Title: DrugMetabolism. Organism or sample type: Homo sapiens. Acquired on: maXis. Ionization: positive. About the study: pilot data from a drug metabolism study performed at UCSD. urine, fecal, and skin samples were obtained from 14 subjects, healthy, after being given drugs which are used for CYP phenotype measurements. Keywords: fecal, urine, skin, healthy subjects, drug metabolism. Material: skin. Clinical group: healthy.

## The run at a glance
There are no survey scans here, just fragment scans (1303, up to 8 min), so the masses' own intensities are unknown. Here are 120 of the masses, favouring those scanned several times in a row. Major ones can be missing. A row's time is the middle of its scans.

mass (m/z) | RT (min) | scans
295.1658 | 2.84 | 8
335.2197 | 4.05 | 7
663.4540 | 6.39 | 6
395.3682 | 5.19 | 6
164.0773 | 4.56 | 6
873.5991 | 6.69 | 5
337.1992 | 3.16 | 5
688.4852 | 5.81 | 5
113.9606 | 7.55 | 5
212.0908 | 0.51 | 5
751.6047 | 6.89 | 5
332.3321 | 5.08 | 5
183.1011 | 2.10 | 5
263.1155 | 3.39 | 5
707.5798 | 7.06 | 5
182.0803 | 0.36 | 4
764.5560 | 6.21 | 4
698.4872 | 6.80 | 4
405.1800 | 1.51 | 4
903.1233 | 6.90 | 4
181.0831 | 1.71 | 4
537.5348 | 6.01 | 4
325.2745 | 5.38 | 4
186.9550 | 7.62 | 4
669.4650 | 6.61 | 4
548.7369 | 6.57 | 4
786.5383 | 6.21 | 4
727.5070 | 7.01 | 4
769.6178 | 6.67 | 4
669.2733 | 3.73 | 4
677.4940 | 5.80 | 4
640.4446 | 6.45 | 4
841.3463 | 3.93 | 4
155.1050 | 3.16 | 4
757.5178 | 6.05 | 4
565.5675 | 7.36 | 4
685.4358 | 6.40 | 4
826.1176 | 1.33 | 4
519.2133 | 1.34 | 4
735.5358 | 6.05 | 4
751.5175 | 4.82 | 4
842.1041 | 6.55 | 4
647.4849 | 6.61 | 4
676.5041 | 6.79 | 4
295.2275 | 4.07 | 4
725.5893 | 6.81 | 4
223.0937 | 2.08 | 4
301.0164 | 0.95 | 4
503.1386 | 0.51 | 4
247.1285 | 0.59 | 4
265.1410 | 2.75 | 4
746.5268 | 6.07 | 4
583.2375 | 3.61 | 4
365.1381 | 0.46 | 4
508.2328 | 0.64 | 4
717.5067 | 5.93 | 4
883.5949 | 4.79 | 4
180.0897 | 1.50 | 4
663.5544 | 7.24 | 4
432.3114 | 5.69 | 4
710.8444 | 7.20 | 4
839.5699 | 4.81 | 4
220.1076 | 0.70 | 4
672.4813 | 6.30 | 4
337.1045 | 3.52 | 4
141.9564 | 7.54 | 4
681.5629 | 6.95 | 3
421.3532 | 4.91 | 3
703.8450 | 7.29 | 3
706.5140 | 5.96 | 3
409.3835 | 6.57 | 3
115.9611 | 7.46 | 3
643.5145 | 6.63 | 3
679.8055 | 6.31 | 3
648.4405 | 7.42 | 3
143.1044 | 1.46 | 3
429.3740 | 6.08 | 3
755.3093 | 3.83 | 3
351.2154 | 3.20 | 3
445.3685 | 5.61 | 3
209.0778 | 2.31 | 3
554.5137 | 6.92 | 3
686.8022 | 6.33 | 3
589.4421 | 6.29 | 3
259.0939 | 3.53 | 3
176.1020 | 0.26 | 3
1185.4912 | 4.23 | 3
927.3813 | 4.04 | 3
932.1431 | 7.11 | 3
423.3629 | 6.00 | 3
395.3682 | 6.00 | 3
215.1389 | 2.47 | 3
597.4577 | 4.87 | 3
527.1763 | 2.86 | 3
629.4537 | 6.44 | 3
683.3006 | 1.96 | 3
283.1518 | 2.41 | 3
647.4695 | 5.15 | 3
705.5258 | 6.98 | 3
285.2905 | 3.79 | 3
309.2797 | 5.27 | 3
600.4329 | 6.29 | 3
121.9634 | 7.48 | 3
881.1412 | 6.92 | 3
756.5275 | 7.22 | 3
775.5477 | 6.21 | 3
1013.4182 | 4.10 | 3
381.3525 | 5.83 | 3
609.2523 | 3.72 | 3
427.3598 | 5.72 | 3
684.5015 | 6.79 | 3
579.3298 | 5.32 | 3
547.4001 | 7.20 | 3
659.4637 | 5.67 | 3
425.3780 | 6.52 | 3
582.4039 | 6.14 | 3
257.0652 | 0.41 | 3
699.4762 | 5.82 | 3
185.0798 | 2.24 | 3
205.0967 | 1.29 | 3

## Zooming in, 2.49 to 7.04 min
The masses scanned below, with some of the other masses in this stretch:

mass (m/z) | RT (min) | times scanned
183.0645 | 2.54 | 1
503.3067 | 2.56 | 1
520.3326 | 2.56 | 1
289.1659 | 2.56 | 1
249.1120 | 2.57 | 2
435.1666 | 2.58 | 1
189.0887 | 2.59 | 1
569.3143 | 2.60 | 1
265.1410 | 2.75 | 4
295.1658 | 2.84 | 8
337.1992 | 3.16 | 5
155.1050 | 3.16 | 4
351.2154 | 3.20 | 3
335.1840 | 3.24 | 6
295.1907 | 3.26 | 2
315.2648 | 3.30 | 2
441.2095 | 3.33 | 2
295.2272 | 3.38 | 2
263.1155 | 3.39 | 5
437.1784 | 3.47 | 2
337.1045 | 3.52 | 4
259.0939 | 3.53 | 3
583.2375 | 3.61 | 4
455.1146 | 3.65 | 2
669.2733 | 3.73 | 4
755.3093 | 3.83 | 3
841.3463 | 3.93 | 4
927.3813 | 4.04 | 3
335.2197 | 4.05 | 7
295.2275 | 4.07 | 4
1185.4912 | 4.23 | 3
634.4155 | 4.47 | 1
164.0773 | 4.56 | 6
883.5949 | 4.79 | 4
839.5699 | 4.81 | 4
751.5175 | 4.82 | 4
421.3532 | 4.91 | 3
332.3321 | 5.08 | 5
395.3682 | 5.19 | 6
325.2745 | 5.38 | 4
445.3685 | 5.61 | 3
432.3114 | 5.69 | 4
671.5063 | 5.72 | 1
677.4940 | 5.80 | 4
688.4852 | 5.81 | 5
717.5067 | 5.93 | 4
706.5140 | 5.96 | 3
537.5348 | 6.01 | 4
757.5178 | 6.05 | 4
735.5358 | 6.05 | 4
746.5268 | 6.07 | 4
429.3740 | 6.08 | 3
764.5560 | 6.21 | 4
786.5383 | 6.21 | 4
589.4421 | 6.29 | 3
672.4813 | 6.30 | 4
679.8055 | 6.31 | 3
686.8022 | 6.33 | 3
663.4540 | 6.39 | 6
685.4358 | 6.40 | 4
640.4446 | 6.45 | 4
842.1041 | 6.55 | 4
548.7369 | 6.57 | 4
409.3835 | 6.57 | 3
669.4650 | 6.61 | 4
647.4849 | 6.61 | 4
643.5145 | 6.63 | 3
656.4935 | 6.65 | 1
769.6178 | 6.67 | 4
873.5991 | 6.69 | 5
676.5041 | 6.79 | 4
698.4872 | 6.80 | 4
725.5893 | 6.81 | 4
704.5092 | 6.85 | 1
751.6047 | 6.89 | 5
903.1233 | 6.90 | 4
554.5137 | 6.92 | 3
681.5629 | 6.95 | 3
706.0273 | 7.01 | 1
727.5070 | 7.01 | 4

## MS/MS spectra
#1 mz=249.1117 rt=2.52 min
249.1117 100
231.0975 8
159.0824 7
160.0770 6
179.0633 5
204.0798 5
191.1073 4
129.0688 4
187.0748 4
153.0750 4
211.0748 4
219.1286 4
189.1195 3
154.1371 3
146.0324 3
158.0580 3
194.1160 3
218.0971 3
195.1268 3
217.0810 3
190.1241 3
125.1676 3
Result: Tentative composition C14H17O4+.

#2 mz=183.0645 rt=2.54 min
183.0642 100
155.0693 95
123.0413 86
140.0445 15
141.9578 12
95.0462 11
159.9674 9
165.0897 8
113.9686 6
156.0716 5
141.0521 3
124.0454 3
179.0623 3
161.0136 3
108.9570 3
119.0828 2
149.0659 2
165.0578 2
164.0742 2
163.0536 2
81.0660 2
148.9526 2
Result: Tentatively Syringaldehyde, COc1cc(C=O)cc(OC)c1O (C9H10O4, [M+H]+). Class: Phenols. A better scan would help confirm this.
Candidates for C9H10O4 [M+H]+, with the chance of each: Syringaldehyde, COc1cc(C=O)cc(OC)c1O, p=66%; none of these, p=34%
Annotated peaks: 183.0642: precursor; 155.0693: C8H11O3+

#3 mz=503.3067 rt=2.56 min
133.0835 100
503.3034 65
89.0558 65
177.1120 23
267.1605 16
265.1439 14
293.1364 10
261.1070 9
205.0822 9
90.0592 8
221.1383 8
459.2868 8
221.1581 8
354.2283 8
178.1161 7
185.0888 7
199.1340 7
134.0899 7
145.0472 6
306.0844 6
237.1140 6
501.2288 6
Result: Composition C22H47O12+; not identified further. Much of the strong signal is not assigned to this ion.

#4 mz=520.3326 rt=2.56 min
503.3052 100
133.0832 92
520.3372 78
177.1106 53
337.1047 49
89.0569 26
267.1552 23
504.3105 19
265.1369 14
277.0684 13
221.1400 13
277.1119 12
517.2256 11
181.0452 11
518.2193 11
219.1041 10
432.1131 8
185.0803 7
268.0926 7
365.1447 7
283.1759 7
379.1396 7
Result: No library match. No confident formula. Neutral losses: NH3 to 503.3052.

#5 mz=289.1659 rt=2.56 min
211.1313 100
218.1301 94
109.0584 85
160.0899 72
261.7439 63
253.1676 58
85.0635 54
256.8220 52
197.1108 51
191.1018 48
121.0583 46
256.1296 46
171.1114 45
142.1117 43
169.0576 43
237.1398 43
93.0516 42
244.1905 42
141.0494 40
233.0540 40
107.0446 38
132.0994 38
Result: Tentative composition C14H25O6+. A better scan would help confirm this.

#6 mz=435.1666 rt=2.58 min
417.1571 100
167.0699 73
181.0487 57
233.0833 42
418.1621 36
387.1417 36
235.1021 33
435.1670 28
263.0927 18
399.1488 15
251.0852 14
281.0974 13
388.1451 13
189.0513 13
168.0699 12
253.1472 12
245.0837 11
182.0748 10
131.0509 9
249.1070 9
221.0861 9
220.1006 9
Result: Composition C22H27O9+; not identified further. A better scan would help confirm this.

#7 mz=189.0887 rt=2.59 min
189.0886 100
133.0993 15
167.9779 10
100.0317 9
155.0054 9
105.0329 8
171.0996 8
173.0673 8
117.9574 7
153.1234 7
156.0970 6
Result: Tentative composition C12H13O2+. May be an in-source fragment.

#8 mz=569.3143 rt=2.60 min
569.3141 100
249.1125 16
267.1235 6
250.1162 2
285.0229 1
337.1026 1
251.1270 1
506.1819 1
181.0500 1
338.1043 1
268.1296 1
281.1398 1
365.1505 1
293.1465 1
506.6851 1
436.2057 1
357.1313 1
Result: [M+Na]+ of C24H50O13, probably dodecaethylene glycol, OCCOCCOCCOCCOCCOCCOCCOCCOCCOCCOCCOCCO. Another ion of the same compound would help confirm this.
Annotated peaks: 569.3141: precursor; 281.1398: C15H21O5+; 267.1235: C14H19O5+; 249.1125: C14H17O4+; 181.0500: C9H9O4+

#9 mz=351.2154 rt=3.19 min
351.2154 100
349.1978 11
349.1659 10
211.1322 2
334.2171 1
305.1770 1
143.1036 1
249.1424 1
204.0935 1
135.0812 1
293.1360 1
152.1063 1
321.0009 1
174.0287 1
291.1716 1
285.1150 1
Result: Tentative composition C20H31O5+. A better scan would help confirm this.

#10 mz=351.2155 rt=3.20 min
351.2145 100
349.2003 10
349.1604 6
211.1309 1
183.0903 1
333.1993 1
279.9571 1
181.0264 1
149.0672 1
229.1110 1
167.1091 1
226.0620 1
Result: Tentative composition C20H31O5+. A better scan would help confirm this.

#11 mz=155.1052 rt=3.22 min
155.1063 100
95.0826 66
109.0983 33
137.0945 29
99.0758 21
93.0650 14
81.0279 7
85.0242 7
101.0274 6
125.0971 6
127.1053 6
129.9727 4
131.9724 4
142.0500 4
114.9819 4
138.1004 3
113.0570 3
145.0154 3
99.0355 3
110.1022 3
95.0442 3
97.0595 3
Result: Composition C9H15O2+; not identified further. A better scan would help confirm this.

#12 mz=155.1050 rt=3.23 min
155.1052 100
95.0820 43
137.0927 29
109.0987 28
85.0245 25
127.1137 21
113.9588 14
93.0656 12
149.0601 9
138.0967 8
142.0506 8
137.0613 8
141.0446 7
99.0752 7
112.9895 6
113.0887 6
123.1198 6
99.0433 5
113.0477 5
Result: Composition C9H15O2+; not identified further. A better scan would help confirm this.

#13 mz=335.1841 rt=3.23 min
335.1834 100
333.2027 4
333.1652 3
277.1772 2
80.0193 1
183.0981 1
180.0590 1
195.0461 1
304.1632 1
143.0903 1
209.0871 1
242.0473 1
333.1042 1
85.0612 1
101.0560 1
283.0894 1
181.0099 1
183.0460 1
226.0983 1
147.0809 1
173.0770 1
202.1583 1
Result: Tentative composition C17H28NaO5+. Another ion of the same compound would help confirm this.

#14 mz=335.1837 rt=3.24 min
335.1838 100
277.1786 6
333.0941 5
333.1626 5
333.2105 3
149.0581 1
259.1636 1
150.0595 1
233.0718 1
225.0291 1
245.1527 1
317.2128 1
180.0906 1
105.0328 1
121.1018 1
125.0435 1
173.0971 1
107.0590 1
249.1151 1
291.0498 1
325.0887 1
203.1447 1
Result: Tentative composition C17H28NaO5+. Another ion of the same compound would help confirm this.

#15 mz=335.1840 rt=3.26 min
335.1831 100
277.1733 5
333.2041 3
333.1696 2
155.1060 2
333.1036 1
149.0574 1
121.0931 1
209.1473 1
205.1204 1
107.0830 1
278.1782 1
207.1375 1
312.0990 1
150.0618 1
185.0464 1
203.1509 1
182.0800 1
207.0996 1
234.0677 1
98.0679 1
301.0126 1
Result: Tentative composition C17H28NaO5+. Another ion of the same compound would help confirm this.

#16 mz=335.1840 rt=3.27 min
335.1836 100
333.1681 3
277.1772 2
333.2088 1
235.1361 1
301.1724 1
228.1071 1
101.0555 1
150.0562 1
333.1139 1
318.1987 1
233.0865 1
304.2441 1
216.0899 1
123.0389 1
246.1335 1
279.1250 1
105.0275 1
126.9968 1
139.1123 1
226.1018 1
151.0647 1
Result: Tentative composition C17H28NaO5+. Another ion of the same compound would help confirm this.

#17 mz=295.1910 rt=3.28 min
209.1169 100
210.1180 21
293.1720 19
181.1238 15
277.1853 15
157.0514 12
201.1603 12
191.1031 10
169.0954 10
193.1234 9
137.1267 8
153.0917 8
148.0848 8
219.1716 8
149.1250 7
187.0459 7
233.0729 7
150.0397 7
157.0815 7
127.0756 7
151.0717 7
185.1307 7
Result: Tentative composition C17H27O4+.

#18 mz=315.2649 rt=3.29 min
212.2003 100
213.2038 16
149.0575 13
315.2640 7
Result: Tentatively 2-[3-(decanoylamino)propyl-dimethylazaniumyl]acetate, CCCCCCCCCC(=O)NCCC[N+](C)(C)CC(=O)[O-] (C17H34N2O3, [M+H]+).
Candidates for C17H34N2O3 [M+H]+, with the chance of each: 2-[3-(decanoylamino)propyl-dimethylazaniumyl]acetate, CCCCCCCCCC(=O)NCCC[N+](C)(C)CC(=O)[O-], p=54%; none of these, p=46%
Annotated peaks: 315.2640: precursor; 212.2003: C13H26NO+; 149.0575: C9H9O2+

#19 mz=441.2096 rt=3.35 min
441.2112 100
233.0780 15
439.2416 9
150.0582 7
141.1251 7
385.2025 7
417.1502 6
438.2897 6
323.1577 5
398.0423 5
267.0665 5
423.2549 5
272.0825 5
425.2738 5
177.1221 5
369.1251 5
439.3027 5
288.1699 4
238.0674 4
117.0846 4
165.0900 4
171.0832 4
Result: Composition C20H34NaO9+; not identified further. A better scan would help confirm this.

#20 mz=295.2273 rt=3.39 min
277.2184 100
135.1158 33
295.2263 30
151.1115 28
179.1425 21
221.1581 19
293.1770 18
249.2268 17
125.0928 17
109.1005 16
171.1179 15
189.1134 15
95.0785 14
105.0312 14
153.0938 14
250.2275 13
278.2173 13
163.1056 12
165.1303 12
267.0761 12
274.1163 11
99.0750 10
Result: Tentative composition C18H31O3+.

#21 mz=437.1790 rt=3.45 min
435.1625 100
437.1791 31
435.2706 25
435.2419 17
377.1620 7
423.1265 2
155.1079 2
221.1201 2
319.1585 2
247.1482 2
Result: Likely formula C20H30O9 ([M+Na]+, ion C20H30NaO9+).

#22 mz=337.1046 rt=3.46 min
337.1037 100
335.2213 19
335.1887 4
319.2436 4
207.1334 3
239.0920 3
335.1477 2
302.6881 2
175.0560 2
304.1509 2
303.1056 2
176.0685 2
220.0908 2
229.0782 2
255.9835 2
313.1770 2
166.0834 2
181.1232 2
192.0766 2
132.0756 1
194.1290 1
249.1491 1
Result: Tentative composition C18H18NaO5+. This spectrum alone may not be enough to confirm it.

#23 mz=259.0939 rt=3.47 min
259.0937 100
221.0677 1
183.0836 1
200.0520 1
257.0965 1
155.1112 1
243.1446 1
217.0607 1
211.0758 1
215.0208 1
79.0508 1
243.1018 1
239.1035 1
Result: Tentative composition C13H16NaO4+. A better scan would help confirm this.

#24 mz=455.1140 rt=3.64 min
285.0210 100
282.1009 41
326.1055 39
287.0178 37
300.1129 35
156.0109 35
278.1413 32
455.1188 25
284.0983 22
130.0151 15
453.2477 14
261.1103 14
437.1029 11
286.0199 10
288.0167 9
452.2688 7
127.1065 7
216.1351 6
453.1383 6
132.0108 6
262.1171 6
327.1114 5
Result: Likely formula C19H23ClN4O5S ([M+H]+, ion C19H24ClN4O5S+).
Candidates for C19H23ClN4O5S [M+H]+, with the chance of each: O=C(O)CCCCCCCC(=O)Nc1ccc(S(=O)(=O)Nc2ccc(Cl)nn2)cc1 (in silico), p=18%; none of these, p=82%
Annotated peaks: 437.1029: C19H22ClN4O4S+; 286.0199: C10H9ClN3O5+; 285.0210: C10H10ClN4O2S+; 278.1413: C15H21ClN3+; 156.0109: C6H6NO2S+; 132.0108: C4H6NO2S+; 130.0151: C4H5ClN3+

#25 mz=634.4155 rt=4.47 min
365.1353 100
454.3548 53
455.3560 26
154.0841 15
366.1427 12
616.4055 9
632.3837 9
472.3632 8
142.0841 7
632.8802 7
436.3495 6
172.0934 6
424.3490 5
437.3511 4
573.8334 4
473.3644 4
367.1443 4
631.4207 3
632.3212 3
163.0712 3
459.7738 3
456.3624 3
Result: Ion C32H51F3N9O+; neutral C32H50F3N9O, RDBE 11; structure open.
Annotated peaks: 616.4055: C32H49F3N9+; 365.1353: C16H16F3N6O+

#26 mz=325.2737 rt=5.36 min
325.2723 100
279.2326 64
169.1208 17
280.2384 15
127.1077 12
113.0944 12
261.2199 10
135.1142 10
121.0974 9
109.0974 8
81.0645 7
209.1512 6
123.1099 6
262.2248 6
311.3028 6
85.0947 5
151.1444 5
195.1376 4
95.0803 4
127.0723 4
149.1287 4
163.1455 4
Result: Composition C20H37O3+; not identified further.
Annotated peaks: 325.2723: precursor; 279.2326: C18H31O2+; 261.2199: C18H29O+; 209.1512: C13H21O2+; 195.1376: C12H19O2+; 169.1208: C10H17O2+; 113.0944: C7H13O+

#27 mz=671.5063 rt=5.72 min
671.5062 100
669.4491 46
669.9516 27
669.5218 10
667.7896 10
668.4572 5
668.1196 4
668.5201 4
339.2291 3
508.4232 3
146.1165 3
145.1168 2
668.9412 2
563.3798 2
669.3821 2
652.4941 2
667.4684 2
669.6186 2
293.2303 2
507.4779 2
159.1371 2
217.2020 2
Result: Likely inorganic or metal-containing ion.

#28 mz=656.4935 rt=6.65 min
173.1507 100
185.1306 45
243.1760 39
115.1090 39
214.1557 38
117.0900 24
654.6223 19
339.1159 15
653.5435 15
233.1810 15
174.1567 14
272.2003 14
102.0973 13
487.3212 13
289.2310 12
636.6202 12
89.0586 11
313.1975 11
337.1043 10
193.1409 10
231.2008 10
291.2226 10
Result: Tentative composition C33H70NO11+. This spectrum alone may not be enough to confirm it. Much of the strong signal is not assigned to this ion.

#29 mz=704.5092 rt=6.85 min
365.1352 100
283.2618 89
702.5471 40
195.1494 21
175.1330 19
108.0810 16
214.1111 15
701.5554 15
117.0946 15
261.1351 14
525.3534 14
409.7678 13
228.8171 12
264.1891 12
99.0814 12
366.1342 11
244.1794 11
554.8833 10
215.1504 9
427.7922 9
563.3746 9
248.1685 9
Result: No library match. No confident formula. By mass alone: 108.0810 C7H10N+, 99.0814 C6H11O+.

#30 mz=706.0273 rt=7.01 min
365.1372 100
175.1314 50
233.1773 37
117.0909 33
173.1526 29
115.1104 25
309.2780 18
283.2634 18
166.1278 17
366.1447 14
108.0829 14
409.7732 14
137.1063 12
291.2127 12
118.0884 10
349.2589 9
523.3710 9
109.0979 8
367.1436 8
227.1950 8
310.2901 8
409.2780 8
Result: Level 4: C20H22BrF2N5O16 | [M+H]+.
Annotated peaks: 175.1314: C9H19O3+; 173.1526: C10H21O2+; 117.0909: C6H13O2+; 115.1104: C7H15O+; 108.0829: C4H11FNO+

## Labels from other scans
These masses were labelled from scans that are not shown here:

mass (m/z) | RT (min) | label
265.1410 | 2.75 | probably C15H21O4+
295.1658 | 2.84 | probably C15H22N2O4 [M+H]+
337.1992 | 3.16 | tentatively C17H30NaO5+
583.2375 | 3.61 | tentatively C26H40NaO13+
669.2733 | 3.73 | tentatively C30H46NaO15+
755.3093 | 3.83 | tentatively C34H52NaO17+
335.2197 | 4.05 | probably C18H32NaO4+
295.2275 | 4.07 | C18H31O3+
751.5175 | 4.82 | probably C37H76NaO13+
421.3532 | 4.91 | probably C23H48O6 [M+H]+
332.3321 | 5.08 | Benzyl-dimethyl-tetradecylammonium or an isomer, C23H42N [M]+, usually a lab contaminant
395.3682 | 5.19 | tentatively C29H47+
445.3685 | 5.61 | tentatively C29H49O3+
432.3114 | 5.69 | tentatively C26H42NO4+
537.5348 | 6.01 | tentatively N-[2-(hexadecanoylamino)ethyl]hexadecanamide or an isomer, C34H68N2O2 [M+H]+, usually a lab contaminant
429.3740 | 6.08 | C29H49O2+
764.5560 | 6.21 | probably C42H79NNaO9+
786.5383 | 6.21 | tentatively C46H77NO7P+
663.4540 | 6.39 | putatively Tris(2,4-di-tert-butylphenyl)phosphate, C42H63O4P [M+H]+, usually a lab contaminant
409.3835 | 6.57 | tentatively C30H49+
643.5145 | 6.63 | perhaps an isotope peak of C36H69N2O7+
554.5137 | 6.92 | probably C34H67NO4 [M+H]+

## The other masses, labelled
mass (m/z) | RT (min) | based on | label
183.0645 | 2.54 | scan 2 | tentatively Syringaldehyde, C9H10O4 [M+H]+
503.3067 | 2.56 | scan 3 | probably C22H47O12+ (the spectrum may be mixed), in a PEG-type series, so probably a contaminant
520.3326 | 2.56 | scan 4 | unknown
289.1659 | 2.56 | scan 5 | tentatively C14H25O6+
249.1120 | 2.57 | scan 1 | tentatively C14H17O4+
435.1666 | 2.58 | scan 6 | probably C22H27O9+
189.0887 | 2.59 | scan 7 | tentatively C12H13O2+
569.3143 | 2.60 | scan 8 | likely dodecaethylene glycol, C24H50O13 [M+Na]+, usually a lab contaminant
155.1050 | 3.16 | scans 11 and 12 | probably C9H15O2+
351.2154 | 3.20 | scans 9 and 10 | tentatively C20H31O5+
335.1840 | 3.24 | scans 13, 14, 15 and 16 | tentatively C17H28NaO5+
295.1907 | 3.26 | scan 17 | tentatively C17H27O4+
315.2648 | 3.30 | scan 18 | tentatively 2-[3-(decanoylamino)propyl-dimethylazaniumyl]acetate, C17H34N2O3 [M+H]+, usually a lab contaminant
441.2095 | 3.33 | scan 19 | probably C20H34NaO9+
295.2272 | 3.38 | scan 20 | tentatively C18H31O3+
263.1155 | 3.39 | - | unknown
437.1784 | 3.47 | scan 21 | probably C20H30O9 [M+Na]+
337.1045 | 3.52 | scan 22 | tentatively C18H18NaO5+
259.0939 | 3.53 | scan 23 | tentatively C13H16NaO4+
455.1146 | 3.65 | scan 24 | probably C19H23ClN4O5S [M+H]+
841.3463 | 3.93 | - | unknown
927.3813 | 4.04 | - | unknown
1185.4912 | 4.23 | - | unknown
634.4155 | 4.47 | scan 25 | C32H51F3N9O+
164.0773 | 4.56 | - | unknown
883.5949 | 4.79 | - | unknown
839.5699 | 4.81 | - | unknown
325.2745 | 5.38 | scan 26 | C20H37O3+
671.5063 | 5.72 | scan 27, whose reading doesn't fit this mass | unknown
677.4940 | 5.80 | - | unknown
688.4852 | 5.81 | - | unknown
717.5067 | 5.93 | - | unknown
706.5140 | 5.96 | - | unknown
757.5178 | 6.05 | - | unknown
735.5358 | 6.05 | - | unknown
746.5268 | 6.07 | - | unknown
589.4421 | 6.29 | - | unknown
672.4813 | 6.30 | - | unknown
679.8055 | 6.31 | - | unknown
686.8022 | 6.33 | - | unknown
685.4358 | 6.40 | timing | probably [M+Na]+ of the molecule that gives 663.4540 (putatively Tris(2,4-di-tert-butylphenyl)phosphate), usually a lab contaminant
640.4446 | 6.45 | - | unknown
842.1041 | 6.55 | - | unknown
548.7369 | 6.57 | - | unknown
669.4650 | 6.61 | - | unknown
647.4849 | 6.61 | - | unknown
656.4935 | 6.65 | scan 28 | tentatively C33H70NO11+ (the spectrum may be mixed)
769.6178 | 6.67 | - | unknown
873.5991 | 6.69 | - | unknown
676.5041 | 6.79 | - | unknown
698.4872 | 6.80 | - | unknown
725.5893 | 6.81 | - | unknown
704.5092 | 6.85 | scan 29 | unknown
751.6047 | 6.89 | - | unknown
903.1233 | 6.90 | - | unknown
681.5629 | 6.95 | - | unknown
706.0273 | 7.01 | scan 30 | probably C20H22BrF2N5O16 [M+H]+
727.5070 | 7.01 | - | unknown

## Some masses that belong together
- At 6.39 min, 2 masses probably come from one molecule, putatively Tris(2,4-di-tert-butylphenyl)phosphate (C42H63O4P), usually a lab contaminant: 663.4540 [M+H]+ and 685.4358 [M+Na]+.